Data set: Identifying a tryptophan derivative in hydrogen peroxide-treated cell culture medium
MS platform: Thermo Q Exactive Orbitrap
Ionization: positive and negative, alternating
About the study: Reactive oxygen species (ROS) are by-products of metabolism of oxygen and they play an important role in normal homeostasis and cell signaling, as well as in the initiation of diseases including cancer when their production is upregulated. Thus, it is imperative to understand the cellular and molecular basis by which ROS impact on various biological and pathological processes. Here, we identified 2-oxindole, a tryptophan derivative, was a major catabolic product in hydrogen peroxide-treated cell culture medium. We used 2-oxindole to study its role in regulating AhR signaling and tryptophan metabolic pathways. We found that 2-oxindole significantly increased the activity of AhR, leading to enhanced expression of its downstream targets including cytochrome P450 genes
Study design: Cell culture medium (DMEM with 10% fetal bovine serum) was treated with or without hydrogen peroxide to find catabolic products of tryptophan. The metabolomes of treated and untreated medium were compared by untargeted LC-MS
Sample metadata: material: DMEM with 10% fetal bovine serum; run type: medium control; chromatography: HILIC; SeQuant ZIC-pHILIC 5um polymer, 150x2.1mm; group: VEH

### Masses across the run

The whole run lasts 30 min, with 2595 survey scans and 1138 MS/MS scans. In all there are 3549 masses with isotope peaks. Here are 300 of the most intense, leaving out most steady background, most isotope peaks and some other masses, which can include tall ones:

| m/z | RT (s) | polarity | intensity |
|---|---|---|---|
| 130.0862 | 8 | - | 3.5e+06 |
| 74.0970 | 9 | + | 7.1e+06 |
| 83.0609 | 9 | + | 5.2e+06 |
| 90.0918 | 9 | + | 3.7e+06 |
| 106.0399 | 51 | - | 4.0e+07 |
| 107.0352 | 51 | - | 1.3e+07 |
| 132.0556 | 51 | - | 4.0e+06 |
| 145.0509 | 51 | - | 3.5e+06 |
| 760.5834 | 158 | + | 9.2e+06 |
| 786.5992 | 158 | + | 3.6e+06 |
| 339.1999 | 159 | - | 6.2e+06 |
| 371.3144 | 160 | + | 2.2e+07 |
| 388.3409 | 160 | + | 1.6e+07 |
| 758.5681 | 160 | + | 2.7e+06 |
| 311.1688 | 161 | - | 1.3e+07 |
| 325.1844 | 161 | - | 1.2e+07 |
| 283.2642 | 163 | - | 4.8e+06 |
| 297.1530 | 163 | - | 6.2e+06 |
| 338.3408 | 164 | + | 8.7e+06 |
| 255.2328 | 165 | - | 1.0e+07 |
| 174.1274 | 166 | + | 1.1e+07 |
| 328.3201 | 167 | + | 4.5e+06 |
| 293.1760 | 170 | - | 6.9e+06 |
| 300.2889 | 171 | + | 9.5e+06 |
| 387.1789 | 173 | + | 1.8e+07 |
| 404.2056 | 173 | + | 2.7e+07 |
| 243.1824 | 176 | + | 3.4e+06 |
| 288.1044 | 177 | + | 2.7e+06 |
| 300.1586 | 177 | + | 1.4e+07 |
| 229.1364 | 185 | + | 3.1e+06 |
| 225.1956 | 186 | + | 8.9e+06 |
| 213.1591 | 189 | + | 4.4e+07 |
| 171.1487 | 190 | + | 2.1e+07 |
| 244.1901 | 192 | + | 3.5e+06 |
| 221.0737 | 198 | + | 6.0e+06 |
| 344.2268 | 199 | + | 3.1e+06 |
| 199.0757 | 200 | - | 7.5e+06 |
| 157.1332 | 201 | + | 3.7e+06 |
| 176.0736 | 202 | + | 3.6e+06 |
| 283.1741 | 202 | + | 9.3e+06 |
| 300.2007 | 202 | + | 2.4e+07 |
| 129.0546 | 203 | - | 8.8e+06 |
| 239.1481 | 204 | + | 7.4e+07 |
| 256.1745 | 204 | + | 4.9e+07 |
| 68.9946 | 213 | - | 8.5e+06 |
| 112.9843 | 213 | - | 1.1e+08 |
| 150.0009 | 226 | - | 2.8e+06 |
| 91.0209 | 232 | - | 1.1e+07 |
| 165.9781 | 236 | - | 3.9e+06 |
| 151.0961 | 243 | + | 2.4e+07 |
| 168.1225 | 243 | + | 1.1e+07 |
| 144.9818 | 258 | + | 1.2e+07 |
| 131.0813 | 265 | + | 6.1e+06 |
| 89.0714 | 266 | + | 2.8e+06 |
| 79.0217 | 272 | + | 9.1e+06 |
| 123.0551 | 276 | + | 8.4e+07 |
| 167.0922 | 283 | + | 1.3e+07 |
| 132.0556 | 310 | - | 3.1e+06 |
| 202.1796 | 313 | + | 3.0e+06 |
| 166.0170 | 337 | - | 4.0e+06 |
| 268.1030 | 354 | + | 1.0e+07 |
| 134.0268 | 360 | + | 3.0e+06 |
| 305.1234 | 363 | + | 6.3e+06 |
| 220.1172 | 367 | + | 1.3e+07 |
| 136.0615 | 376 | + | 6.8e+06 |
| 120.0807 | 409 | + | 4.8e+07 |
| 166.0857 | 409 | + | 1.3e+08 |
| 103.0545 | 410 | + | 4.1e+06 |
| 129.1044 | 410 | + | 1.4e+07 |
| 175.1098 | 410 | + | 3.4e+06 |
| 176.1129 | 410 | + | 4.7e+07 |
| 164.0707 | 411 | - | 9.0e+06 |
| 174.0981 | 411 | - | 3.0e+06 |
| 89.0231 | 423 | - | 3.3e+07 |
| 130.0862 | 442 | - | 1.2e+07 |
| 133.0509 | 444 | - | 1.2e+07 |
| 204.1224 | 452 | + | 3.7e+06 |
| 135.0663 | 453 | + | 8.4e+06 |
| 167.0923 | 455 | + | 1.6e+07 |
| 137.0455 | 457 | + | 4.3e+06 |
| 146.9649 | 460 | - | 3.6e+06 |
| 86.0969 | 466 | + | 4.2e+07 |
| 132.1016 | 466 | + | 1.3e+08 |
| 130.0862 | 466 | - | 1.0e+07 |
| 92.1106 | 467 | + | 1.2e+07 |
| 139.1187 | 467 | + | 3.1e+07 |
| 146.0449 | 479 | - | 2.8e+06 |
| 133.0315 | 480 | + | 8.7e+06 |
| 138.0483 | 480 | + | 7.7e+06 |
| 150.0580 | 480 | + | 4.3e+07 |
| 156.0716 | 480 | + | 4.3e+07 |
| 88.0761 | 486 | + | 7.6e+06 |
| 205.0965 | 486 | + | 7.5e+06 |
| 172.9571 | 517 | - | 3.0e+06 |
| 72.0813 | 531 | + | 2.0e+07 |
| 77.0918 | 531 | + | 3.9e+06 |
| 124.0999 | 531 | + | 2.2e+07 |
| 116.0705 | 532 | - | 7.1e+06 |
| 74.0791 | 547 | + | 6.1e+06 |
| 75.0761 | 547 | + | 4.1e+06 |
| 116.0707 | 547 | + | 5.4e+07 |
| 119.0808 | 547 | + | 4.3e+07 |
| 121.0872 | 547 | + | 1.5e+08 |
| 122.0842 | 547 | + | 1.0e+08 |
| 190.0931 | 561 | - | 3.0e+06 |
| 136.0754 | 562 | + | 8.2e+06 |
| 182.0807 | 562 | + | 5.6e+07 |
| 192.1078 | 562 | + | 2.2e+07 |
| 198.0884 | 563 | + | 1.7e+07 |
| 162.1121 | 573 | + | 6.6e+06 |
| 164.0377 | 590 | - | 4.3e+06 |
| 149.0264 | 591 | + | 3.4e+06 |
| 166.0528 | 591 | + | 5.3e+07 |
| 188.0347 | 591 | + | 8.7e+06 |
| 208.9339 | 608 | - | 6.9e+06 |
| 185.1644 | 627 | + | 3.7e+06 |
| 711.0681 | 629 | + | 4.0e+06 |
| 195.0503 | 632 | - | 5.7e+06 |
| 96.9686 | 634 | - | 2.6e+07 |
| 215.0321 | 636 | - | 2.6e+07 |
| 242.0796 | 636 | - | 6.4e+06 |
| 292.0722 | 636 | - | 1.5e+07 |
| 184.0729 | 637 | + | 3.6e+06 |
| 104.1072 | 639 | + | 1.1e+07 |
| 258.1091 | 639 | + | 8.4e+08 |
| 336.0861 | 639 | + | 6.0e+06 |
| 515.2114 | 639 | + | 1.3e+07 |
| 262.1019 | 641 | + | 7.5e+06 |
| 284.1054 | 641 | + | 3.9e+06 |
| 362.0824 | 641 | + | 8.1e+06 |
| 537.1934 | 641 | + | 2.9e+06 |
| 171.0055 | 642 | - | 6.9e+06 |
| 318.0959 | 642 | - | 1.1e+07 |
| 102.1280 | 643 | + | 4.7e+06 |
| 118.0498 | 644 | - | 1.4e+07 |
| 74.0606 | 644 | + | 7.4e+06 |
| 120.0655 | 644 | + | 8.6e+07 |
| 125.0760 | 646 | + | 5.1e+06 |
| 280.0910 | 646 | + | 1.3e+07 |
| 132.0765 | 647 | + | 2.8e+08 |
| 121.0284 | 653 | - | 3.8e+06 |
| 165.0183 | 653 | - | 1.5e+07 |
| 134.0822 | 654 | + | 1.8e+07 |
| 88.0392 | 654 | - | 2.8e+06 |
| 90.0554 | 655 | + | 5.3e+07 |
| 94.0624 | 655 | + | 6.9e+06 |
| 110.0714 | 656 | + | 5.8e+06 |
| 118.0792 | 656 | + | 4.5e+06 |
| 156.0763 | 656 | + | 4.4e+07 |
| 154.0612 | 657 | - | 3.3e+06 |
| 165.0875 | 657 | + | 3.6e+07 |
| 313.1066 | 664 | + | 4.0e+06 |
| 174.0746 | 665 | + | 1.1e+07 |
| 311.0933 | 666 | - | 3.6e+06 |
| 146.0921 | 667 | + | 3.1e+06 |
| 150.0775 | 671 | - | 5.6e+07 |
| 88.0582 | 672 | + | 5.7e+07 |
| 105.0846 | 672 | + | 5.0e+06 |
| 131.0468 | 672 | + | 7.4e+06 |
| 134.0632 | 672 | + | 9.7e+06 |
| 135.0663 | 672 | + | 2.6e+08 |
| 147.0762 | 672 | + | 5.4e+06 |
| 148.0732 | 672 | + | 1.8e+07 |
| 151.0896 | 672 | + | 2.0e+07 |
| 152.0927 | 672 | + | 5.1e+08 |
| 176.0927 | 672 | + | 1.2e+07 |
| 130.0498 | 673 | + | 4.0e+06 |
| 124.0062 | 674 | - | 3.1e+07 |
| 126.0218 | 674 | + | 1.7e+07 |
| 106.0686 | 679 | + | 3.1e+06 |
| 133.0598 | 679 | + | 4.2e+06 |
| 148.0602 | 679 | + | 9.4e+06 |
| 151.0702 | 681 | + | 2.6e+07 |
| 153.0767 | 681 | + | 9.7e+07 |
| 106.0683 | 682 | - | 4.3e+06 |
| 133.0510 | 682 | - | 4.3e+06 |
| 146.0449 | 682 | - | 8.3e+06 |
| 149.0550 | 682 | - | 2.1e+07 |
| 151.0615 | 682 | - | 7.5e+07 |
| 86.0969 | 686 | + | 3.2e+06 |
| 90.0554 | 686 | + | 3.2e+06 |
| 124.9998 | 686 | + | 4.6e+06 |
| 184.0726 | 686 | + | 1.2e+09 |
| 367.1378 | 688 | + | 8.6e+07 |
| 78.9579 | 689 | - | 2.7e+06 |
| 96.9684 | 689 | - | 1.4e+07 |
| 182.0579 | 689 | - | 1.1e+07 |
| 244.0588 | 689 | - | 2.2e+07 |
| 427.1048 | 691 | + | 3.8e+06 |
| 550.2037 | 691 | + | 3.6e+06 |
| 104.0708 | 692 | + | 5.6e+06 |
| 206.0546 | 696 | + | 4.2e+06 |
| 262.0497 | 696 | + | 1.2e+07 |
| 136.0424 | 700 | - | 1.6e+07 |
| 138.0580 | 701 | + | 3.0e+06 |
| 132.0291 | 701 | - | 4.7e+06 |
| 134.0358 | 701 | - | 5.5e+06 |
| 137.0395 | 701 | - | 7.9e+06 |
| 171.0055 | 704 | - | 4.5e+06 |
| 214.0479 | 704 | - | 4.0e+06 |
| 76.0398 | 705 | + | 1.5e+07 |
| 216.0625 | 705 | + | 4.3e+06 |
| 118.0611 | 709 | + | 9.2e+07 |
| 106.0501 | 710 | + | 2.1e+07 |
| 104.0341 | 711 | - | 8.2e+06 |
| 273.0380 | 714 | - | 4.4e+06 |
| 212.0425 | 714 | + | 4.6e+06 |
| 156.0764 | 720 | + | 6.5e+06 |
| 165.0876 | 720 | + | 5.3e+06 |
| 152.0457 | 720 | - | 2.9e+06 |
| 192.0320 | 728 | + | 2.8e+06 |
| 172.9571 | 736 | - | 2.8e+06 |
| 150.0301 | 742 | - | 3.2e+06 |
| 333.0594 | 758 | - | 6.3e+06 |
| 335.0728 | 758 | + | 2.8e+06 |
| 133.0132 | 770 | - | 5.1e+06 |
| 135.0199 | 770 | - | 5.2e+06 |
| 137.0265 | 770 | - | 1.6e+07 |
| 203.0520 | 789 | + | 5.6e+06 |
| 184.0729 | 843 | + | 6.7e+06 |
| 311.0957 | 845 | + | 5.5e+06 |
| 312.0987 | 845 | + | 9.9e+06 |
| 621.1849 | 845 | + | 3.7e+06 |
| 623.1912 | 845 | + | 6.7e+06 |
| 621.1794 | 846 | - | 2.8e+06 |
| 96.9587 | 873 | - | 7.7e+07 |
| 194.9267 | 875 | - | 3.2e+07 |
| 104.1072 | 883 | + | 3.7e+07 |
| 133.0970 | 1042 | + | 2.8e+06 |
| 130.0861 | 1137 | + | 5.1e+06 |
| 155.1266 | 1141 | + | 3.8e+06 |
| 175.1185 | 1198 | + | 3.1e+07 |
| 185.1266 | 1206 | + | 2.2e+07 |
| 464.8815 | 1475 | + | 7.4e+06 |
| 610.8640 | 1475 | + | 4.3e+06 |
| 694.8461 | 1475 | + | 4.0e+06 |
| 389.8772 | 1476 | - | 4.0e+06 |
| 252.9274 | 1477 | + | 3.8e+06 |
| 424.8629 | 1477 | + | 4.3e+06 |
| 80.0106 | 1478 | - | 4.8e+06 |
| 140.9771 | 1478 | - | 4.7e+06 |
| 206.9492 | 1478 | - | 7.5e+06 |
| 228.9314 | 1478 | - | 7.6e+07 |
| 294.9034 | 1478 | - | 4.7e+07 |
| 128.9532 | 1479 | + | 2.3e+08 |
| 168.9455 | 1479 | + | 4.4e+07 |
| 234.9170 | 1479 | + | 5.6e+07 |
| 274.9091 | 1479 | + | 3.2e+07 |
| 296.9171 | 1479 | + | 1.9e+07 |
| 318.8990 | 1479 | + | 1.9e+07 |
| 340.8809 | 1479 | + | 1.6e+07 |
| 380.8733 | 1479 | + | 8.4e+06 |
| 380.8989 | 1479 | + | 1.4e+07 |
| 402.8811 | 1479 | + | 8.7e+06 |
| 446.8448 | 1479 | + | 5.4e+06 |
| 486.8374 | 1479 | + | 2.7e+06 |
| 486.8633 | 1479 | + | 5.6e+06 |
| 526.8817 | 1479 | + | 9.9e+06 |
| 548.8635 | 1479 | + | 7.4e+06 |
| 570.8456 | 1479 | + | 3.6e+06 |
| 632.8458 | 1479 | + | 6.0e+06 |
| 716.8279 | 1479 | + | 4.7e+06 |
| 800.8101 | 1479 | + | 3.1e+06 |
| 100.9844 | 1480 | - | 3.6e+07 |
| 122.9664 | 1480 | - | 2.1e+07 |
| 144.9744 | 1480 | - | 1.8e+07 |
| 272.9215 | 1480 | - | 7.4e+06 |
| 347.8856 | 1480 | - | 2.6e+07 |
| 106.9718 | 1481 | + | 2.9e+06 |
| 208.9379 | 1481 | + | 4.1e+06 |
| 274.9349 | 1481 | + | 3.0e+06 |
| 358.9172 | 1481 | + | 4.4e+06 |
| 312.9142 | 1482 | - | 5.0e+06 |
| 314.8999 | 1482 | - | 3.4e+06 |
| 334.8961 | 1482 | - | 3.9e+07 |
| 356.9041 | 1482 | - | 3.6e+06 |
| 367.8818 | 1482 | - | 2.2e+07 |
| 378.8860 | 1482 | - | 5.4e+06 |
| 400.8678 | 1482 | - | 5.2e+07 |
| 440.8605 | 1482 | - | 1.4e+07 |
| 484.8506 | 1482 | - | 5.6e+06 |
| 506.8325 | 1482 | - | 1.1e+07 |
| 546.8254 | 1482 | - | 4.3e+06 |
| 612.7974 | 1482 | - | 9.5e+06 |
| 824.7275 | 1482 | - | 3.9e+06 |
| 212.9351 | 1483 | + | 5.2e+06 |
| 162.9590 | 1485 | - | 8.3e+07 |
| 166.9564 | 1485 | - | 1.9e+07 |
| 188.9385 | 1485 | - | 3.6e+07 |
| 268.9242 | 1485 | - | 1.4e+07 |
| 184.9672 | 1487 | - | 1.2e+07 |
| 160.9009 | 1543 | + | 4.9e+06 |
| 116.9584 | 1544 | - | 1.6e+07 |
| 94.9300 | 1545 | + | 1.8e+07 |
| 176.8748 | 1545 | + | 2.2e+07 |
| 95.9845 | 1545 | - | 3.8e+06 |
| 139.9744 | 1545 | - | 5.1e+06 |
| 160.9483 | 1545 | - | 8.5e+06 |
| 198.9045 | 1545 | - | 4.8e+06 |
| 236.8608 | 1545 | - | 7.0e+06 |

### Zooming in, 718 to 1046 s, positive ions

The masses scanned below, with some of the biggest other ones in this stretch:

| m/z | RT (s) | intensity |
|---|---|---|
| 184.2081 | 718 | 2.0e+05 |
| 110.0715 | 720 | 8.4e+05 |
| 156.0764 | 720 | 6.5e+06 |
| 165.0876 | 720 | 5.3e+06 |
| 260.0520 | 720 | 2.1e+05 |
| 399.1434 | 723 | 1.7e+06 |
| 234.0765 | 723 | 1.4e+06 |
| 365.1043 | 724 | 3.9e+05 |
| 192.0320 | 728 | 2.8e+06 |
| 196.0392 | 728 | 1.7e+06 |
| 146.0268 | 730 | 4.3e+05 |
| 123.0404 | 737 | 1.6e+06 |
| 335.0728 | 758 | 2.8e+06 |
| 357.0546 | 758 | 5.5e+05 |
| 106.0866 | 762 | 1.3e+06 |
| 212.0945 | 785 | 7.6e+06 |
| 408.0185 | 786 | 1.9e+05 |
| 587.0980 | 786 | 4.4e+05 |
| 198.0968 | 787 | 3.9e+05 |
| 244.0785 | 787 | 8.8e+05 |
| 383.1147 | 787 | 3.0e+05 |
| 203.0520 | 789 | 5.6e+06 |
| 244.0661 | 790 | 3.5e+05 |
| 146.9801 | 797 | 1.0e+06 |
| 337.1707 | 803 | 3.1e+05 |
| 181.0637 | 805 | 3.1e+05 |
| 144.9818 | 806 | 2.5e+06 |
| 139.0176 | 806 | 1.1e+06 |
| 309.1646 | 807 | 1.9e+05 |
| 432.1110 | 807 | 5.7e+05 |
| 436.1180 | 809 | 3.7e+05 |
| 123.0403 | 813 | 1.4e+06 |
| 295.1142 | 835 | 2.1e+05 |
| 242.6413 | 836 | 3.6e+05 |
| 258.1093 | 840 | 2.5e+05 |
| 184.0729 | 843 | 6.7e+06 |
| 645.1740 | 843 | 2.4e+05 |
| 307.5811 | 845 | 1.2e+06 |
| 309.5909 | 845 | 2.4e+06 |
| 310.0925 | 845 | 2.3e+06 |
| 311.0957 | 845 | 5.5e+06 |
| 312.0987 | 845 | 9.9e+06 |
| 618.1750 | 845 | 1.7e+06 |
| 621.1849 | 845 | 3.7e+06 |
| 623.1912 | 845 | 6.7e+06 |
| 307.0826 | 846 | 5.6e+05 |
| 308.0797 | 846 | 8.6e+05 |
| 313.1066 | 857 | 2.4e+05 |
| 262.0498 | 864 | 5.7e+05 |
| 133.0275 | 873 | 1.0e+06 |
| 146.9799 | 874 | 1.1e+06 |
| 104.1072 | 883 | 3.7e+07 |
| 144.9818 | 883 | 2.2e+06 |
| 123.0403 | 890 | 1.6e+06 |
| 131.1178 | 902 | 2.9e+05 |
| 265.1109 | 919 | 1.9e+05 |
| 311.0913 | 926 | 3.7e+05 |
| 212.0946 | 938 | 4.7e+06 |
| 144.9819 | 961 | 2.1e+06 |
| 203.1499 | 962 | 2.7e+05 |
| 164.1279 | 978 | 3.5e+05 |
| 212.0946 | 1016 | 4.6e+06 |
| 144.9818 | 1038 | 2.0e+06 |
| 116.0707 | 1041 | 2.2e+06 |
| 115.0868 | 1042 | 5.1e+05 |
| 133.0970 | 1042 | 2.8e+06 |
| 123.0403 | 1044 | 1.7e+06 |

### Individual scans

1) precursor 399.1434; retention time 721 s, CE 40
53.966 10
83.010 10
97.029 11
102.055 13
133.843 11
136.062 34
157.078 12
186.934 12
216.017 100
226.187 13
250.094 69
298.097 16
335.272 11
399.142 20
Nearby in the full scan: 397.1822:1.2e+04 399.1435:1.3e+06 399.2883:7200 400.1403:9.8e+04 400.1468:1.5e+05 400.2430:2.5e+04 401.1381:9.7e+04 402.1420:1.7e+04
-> S-adenosyl-L-methionine, C[S+](CCC(N)C(=O)O)CC1OC(n2cnc3c(N)ncnc32)C(O)C1O or a close isomer (C15H23N6O5S, [M]+). Likely class: 5'-deoxyribonucleosides.
Possible structures (probability):
  S-adenosyl-L-methionine, C[S+](CCC(N)C(=O)O)CC1OC(n2cnc3c(N)ncnc32)C(O)C1O as [M]+ 34%
  C[S+](CCC(N)C(=O)O)CC1OC(n2cnc3c(N)ncnc32)C([O-])C1O as [M+H]+ 3%
  not listed 63%
Peak formulas, by exact mass:
  97.029 = C5H5O2+
  102.055 = C4H8NO2+
  250.094 = C10H12N5O3+
  298.097 = C11H16N5O3S+
  399.142 = precursor

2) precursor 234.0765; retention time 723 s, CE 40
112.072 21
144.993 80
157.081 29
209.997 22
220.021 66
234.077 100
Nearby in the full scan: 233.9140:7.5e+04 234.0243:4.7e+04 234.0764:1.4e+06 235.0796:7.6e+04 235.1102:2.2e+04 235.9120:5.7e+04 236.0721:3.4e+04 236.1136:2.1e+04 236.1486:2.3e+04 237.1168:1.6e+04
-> Best ion formula, uncertain: C7H17NNaO4S+. This scan alone may not settle the call.

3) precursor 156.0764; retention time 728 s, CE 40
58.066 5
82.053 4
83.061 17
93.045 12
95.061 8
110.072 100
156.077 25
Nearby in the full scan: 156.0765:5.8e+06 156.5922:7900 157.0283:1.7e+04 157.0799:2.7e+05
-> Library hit: histidine; C6H9N3O2; [M+H]+; NC(Cc1cnc[nH]1)C(=O)O. (Carboxylic acids and derivatives).
Peak formulas, by exact mass:
  83.061 = C4H7N2+ (*Cc1cnc[nH]1)
  93.045 = C5H5N2+ (loss of CH5NO2)
  95.061 = C5H7N2+ (loss of CH3NO2)
  110.072 = C5H8N3+ histidine immonium
  156.077 = precursor

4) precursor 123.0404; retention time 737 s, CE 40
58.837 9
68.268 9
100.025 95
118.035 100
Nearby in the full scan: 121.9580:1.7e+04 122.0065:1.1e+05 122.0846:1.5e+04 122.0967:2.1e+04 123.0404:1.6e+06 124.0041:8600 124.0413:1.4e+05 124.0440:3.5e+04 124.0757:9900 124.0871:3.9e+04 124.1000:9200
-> Likely magnesium adduct ion: MgC4H7N2O+.

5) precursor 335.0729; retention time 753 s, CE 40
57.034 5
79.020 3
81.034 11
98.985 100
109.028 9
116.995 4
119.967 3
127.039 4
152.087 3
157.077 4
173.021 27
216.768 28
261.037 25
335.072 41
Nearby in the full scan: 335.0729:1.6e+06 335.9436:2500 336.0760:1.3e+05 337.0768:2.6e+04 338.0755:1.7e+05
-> C9H20O11P+; most likely C9H19O11P as [M+H]+. No structure assigned. Likely class: Glycerophospholipids.
Possible structures for C9H19O11P [M+H]+ (probability):
  Glycerylphosphoinositol, O=P(O)(OCC(O)CO)OC1C(O)C(O)C(O)C(O)C1O 39%
  O=P(O)(OCC(O)CO)OC1OC(CO)C(O)C(O)C1O 4%
  O=P(O)(OC(CO)CO)OC1C(O)C(O)C(O)C(O)C1O (in silico) 3%
  not listed 54%
Peak formulas, by exact mass:
  57.034 = C3H5O+
  81.034 = C5H5O+
  98.985 = H4O4P+
  109.028 = C6H5O2+
  127.039 = C6H7O3+
  173.021 = C3H10O6P+
  335.072 = precursor

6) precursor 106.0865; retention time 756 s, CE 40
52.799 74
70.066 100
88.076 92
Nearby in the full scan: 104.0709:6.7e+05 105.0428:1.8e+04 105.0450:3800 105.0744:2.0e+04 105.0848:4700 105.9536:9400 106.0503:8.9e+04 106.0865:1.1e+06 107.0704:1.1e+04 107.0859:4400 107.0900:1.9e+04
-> [M+H]+ of C4H11NO2, probably Diethanolamine, OCCNCCO. Likely class: Organonitrogen compounds.
Possible structures for C4H11NO2 [M+H]+ (probability):
  Diethanolamine, OCCNCCO 87%
  not listed 13%
Peak formulas, by exact mass:
  70.066 = C4H8N+ (loss of 2 H2O)
  88.076 = C4H10NO+ (loss of H2O)

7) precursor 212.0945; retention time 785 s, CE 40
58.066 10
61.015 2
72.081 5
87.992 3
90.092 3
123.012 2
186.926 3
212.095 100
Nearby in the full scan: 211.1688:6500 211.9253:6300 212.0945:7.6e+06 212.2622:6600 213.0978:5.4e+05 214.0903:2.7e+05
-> Tentatively C[N+](C)(CCO)CCCS(=O)(=O)[O-] or a related isomer (C7H17NO4S, [M+H]+). Likely class: Organic sulfonic acids and derivatives.
Possible structures for C7H17NO4S [M+H]+ (probability):
  C[N+](C)(CCO)CCCS(=O)(=O)[O-] 40%
  not listed 60%
Peak formulas, by exact mass:
  58.066 = C3H8N+
  72.081 = C4H10N+
  90.092 = C4H12NO+
  123.012 = C3H7O3S+ (loss of C4H11NO)
  212.095 = precursor

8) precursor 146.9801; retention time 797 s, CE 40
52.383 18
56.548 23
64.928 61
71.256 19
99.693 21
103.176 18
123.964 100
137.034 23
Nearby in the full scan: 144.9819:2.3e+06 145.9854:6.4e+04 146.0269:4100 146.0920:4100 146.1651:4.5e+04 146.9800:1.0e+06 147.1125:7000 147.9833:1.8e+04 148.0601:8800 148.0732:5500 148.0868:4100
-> Reads as inorganic or metal-containing ion. This scan alone may not settle the call.

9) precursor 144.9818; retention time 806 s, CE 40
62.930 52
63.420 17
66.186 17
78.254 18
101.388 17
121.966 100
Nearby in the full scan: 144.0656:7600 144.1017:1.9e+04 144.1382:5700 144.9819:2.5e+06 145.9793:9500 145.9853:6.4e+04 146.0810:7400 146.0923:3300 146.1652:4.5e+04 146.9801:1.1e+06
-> Reads as inorganic or metal-containing ion.

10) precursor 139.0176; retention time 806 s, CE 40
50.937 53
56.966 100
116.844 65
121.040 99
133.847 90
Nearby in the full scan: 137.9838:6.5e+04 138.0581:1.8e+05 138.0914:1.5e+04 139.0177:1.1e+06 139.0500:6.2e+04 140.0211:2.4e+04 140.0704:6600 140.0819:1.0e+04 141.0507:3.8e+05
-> Reads as inorganic or metal-containing ion.

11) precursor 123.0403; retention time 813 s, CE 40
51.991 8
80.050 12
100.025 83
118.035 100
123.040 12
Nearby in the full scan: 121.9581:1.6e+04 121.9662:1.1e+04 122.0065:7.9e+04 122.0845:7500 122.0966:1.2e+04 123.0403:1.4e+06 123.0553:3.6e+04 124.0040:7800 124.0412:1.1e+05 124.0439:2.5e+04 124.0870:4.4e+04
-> Likely magnesium adduct ion: MgC4H7N2O+.

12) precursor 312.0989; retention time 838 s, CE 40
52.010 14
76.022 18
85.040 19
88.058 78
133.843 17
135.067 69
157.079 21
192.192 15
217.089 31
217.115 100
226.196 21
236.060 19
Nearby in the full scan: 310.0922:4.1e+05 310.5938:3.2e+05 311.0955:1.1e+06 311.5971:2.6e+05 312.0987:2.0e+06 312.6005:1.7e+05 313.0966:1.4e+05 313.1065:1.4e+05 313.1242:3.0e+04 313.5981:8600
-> No formula scored well. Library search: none.

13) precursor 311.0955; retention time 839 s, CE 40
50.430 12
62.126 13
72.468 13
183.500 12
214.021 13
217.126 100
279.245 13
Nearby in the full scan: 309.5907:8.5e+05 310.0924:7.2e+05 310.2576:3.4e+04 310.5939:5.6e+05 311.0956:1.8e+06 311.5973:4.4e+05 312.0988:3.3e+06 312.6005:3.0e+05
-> Reads as multiply charged ion. Another ion of the same compound would help confirm this.

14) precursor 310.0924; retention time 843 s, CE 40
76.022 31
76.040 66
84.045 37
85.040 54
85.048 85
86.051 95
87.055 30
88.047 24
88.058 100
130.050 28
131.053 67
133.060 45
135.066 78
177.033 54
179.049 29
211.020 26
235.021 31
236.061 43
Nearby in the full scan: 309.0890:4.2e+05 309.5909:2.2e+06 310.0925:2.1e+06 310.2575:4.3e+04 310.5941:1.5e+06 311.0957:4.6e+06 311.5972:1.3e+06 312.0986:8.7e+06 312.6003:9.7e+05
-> No formula scored well. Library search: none. The spectrum may be mixed.

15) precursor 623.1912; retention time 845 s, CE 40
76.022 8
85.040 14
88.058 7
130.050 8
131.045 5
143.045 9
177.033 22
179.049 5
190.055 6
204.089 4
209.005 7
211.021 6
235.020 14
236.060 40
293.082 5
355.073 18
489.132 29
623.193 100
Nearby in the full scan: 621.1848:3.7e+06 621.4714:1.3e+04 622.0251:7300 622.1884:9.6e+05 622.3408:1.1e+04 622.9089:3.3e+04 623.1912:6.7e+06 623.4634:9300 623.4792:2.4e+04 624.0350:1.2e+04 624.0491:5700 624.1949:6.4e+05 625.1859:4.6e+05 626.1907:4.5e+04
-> No formula scored well. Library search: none.

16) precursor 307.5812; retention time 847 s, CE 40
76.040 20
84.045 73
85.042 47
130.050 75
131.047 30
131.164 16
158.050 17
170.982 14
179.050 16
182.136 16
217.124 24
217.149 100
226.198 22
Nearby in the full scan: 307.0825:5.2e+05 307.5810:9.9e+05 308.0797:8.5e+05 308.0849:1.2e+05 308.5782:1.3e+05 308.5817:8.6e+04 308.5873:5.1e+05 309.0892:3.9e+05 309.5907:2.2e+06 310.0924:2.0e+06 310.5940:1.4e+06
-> No formula scored well. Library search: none. The spectrum may be mixed.

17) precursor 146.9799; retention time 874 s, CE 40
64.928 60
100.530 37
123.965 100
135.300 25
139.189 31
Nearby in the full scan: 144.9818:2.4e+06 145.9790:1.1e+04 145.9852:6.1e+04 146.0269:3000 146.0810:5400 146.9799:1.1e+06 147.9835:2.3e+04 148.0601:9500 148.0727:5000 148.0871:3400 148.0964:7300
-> Reads as inorganic or metal-containing ion.

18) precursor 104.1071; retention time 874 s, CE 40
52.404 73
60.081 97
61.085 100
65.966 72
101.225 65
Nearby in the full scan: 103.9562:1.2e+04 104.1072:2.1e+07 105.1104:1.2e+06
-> The ion is C5H14NO+. This scan alone may not settle the call. Some main peaks are unassigned, so the spectrum may be mixed.

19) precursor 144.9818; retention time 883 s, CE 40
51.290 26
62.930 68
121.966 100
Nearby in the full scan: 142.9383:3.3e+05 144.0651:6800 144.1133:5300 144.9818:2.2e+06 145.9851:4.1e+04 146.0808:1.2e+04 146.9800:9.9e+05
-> Reads as inorganic or metal-containing ion.

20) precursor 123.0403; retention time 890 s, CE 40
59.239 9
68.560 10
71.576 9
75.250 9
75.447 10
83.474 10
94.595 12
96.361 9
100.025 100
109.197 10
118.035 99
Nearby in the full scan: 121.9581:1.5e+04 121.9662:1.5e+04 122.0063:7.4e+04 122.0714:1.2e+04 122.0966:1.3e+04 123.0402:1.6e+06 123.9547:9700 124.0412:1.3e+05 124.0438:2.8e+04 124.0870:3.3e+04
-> Likely magnesium adduct ion: MgC4H7N2O+.

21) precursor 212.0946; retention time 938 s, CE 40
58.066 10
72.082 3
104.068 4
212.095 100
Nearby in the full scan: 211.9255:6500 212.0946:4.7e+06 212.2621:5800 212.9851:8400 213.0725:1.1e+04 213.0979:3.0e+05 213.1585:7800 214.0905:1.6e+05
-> The ion is C7H18NO4S+. Likely class: Organic sulfonic acids and derivatives. This scan alone may not settle the call.
Possible structures for C7H17NO4S [M+H]+ (probability):
  C[N+](C)(CCO)CCCS(=O)(=O)[O-] 41%
  not listed 59%
Peak formulas, by exact mass:
  58.066 = C3H8N+
  72.082 = C4H10N+
  212.095 = precursor

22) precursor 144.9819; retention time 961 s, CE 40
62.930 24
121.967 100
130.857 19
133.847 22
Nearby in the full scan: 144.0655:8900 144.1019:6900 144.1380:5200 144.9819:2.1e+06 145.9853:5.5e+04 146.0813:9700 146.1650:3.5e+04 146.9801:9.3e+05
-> Reads as inorganic or metal-containing ion.

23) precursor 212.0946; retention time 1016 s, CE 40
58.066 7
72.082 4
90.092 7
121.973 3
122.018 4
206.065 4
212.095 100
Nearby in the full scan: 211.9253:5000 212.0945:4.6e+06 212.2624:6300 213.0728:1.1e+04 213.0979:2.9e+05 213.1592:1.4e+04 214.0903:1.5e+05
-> [M+H]+ of C7H17NO4S; best candidate, uncertain: C[N+](C)(CCO)CCCS(=O)(=O)[O-].
Possible structures for C7H17NO4S [M+H]+ (probability):
  C[N+](C)(CCO)CCCS(=O)(=O)[O-] 59%
  not listed 41%
Peak formulas, by exact mass:
  58.066 = C3H8N+
  72.082 = C4H10N+
  90.092 = C4H12NO+
  212.095 = precursor

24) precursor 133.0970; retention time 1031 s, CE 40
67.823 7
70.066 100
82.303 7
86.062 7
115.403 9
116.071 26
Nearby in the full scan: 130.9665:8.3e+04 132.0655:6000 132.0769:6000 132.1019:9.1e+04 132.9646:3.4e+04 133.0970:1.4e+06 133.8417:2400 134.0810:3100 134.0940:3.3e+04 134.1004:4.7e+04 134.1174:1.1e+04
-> C5H13N2O2+; most likely C5H12N2O2 as [M+H]+. No structure assigned.
Possible structures for C5H12N2O2 [M+H]+ (probability):
  Ornithine, NCCCC(N)C(=O)O 27%
  not listed 73%
Peak formulas, by exact mass:
  70.066 = C4H8N+ (loss of CH5NO2)
  116.071 = C5H10NO2+ (loss of NH3)

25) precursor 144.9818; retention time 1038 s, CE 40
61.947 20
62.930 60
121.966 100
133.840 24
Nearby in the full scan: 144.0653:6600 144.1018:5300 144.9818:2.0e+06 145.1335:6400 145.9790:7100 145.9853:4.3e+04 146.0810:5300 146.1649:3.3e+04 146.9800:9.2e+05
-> Reads as inorganic or metal-containing ion.

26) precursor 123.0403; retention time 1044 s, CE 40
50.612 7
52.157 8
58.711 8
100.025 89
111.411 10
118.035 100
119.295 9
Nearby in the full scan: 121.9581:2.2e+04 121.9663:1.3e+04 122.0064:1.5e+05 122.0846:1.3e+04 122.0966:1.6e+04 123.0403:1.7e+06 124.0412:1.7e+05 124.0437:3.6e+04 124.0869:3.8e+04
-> Likely magnesium adduct ion: MgC4H7N2O+. This scan alone may not settle the call.

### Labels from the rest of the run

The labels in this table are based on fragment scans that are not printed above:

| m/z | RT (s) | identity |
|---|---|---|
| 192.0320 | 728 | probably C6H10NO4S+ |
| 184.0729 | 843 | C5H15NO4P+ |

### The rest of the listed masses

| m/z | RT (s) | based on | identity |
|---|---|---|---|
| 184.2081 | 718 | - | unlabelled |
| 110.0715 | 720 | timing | probably an in-source fragment of the molecule that gives 156.0764 (putatively histidine) |
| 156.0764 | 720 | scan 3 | putatively histidine, C6H9N3O2 [M+H]+ |
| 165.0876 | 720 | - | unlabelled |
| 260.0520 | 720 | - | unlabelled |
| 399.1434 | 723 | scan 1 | S-adenosyl-L-methionine or an isomer, C15H23N6O5S [M]+ |
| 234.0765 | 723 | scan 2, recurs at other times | tentatively C7H17NNaO4S+ (perhaps background, or a peak's tail) |
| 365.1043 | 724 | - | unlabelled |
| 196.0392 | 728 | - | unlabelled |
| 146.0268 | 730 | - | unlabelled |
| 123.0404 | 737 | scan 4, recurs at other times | probably a magnesium adduct ion (perhaps background, or a peak's tail) |
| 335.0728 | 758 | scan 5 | probably C9H19O11P [M+H]+ |
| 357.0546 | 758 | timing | probably [M+Na]+ of the molecule that gives 335.0728 (C9H19O11P) |
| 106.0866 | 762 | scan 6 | likely Diethanolamine, C4H11NO2 [M+H]+, usually a lab contaminant |
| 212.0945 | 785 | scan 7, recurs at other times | tentatively C[N+](C)(CCO)CCCS(=O)(=O)[O-] or an isomer, C7H17NO4S [M+H]+, usually a lab contaminant (perhaps background, or a peak's tail) |
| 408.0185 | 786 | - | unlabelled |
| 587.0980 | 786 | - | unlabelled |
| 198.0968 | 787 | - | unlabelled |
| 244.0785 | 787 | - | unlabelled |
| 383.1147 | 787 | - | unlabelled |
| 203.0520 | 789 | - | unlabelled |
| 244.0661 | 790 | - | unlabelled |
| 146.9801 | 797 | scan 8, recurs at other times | probably an inorganic or metal-containing ion (perhaps background, or a peak's tail) |
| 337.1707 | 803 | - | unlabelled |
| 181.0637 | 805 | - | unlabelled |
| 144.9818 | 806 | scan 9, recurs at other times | probably an inorganic or metal-containing ion (perhaps background, or a peak's tail) |
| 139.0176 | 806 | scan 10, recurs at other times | probably an inorganic or metal-containing ion (perhaps background, or a peak's tail) |
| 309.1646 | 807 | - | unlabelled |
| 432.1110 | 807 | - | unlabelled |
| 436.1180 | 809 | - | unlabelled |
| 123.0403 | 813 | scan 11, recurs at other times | probably a magnesium adduct ion (perhaps background, or a peak's tail) |
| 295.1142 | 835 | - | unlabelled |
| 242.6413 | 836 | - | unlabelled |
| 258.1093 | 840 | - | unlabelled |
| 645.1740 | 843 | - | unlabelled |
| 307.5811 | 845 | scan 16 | unlabelled |
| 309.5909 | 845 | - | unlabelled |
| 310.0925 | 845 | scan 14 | unlabelled |
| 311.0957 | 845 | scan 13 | probably a multiply charged ion |
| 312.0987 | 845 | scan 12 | unlabelled |
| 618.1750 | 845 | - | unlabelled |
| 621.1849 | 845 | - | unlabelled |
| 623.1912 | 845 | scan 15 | unlabelled |
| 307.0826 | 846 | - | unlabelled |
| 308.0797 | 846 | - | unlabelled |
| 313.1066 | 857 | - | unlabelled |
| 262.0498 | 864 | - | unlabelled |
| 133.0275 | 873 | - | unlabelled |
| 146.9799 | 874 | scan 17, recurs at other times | probably an inorganic or metal-containing ion (perhaps background, or a peak's tail) |
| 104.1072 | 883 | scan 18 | probably C5H14NO+ (the spectrum may be mixed) |
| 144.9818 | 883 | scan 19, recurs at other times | probably an inorganic or metal-containing ion (perhaps background, or a peak's tail) |
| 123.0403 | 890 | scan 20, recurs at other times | probably a magnesium adduct ion (perhaps background, or a peak's tail) |
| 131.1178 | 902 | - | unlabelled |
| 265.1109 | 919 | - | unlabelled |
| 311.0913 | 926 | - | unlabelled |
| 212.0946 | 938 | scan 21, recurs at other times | probably C7H18NO4S+ (perhaps background, or a peak's tail) |
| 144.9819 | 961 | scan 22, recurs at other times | probably an inorganic or metal-containing ion (perhaps background, or a peak's tail) |
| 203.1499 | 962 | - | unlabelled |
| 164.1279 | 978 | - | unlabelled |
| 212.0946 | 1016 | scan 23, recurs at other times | tentatively C[N+](C)(CCO)CCCS(=O)(=O)[O-], C7H17NO4S [M+H]+, usually a lab contaminant (perhaps background, or a peak's tail) |
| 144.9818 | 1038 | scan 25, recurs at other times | probably an inorganic or metal-containing ion (perhaps background, or a peak's tail) |
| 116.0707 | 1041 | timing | probably [M+H-NH3]+ of the molecule that gives 133.0970 (C5H12N2O2) |
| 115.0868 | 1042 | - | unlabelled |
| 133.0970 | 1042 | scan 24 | probably C5H12N2O2 [M+H]+ |
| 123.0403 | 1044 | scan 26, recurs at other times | probably a magnesium adduct ion (perhaps background, or a peak's tail) |

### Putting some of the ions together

- At 720 s, 2 masses probably come from one molecule, putatively histidine (C6H9N3O2): 156.0764 [M+H]+ and 110.0715 fragment.
- At 758 s, 2 masses probably come from one molecule, C9H19O11P: 335.0728 [M+H]+ and 357.0546 [M+Na]+.
- At 1042 s, 2 masses probably come from one molecule, C5H12N2O2: 133.0970 [M+H]+ and 116.0707 [M+H-NH3]+.